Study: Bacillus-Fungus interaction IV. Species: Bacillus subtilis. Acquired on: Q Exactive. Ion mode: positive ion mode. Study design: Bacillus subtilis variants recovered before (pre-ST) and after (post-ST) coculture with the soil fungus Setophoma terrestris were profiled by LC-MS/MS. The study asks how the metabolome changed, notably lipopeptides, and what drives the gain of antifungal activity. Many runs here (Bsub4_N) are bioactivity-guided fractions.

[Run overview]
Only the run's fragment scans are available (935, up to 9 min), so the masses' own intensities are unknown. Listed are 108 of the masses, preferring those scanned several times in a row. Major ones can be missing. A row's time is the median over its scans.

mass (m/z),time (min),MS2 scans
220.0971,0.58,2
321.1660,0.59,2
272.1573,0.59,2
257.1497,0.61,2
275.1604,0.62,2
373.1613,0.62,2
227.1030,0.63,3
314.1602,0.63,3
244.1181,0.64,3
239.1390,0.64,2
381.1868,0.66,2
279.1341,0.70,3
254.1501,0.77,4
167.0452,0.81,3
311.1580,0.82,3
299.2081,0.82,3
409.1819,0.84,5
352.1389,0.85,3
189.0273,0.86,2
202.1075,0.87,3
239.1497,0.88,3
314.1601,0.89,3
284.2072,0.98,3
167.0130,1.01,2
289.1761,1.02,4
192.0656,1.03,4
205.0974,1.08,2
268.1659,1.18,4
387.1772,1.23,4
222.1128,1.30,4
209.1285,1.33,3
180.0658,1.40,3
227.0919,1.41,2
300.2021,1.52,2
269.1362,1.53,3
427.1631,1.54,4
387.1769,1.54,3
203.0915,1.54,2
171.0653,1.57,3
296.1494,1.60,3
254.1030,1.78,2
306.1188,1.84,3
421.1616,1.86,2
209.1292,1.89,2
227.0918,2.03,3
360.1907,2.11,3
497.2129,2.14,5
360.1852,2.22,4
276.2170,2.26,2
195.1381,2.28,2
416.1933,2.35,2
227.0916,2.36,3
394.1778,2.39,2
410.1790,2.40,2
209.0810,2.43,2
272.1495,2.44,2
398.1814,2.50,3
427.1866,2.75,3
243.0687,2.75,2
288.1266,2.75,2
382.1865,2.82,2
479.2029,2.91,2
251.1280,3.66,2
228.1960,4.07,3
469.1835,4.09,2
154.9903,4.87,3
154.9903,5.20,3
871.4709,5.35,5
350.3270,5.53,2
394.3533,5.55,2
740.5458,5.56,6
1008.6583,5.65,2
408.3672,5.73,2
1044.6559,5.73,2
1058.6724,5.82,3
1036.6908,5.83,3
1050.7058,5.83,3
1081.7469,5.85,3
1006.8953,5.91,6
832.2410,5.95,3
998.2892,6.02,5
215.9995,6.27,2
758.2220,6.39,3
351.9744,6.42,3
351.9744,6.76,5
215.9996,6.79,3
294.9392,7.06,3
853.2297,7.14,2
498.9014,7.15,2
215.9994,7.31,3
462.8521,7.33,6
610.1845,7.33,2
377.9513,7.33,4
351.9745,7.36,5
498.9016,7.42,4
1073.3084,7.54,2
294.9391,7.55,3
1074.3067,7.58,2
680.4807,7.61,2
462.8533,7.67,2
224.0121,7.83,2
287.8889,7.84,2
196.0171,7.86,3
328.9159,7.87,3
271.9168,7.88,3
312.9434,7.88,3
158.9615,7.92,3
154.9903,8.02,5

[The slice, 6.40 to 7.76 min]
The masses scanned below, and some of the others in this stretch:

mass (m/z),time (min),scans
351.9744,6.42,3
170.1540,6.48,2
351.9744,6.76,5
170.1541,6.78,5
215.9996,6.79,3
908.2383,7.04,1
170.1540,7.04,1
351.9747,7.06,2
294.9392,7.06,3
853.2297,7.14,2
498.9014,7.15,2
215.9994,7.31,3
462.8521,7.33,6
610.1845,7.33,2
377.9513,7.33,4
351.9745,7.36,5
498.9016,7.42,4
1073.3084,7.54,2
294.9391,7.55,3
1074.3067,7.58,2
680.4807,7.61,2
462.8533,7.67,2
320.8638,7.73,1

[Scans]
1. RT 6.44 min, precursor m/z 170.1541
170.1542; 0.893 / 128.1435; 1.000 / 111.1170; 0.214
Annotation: Ion C10H20NO+, likely [M+H]+ of C10H19NO; structure open. (p = 0.92).
Peaks: 111.1170: C8H15+ loss of C2H5NO; 128.1435: C8H18N+ loss of C2H2O; 170.1542: C10H20NO+ (precursor)

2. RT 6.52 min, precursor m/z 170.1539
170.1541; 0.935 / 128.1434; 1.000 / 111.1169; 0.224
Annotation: Ion C10H20NO+, likely [M+H]+ of C10H19NO; structure open. (p = 0.90).
Peaks: 111.1169: C8H15+ loss of C2H5NO; 128.1434: C8H18N+ loss of C2H2O; 170.1541: C10H20NO+ (precursor)

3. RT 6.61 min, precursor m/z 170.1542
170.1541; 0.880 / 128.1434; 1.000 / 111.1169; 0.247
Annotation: Ion C10H20NO+, likely [M+H]+ of C10H19NO; structure open. (p = 0.92).
Peaks: 111.1169: C8H15+ loss of C2H5NO; 128.1434: C8H18N+ loss of C2H2O; 170.1541: C10H20NO+ (precursor)

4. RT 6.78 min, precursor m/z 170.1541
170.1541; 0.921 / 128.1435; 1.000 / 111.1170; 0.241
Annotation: Ion C10H20NO+, likely [M+H]+ of C10H19NO; structure open. (p = 0.90).
Peaks: 111.1170: C8H15+ loss of C2H5NO; 128.1435: C8H18N+ loss of C2H2O; 170.1541: C10H20NO+ (precursor)

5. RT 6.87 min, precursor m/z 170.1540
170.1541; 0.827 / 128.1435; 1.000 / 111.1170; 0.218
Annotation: Ion C10H20NO+, likely [M+H]+ of C10H19NO; structure open. (p = 0.92).
Peaks: 111.1170: C8H15+ loss of C2H5NO; 128.1435: C8H18N+ loss of C2H2O; 170.1541: C10H20NO+ (precursor)

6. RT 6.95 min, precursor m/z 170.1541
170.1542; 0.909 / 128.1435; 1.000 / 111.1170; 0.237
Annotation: Ion C10H20NO+, likely [M+H]+ of C10H19NO; structure open. (p = 0.92).
Peaks: 111.1170: C8H15+ loss of C2H5NO; 128.1435: C8H18N+ loss of C2H2O; 170.1542: C10H20NO+ (precursor)

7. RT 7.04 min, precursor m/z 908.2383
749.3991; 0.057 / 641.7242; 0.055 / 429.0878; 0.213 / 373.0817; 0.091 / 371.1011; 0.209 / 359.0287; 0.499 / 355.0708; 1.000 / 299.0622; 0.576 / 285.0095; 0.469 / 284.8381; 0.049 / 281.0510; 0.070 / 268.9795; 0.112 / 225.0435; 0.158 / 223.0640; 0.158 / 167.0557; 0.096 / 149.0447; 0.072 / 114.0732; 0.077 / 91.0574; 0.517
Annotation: Reads as siloxane background ion. (p = 0.95)

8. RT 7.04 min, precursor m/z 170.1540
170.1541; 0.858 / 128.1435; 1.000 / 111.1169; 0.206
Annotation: Ion C10H20NO+, likely [M+H]+ of C10H19NO; structure open. (p = 0.92).
Peaks: 111.1169: C8H15+ loss of C2H5NO; 128.1435: C8H18N+ loss of C2H2O; 170.1541: C10H20NO+ (precursor)

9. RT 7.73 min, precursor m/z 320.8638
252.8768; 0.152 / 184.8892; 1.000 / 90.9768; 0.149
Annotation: Reads as inorganic or metal-containing ion. (p = 0.80)

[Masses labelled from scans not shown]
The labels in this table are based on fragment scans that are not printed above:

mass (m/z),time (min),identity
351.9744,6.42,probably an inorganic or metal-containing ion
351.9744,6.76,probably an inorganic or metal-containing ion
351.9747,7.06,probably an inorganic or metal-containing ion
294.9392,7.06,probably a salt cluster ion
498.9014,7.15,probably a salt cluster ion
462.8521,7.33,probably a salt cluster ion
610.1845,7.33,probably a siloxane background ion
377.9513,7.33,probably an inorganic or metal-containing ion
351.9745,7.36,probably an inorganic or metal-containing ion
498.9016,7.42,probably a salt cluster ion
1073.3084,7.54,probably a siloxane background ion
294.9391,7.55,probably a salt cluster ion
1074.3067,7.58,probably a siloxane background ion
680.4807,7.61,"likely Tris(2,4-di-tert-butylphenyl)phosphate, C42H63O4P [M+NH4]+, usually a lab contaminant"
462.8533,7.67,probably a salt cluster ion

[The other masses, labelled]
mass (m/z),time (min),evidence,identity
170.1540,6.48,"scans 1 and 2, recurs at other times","probably C10H19NO [M+H]+ (perhaps background, or a peak's tail)"
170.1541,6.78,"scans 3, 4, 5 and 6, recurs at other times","probably C10H19NO [M+H]+ (perhaps background, or a peak's tail)"
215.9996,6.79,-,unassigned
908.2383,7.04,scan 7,probably a siloxane background ion
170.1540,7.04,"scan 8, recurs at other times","probably C10H19NO [M+H]+ (perhaps background, or a peak's tail)"
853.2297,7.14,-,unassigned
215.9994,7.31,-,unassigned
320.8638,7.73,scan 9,probably an inorganic or metal-containing ion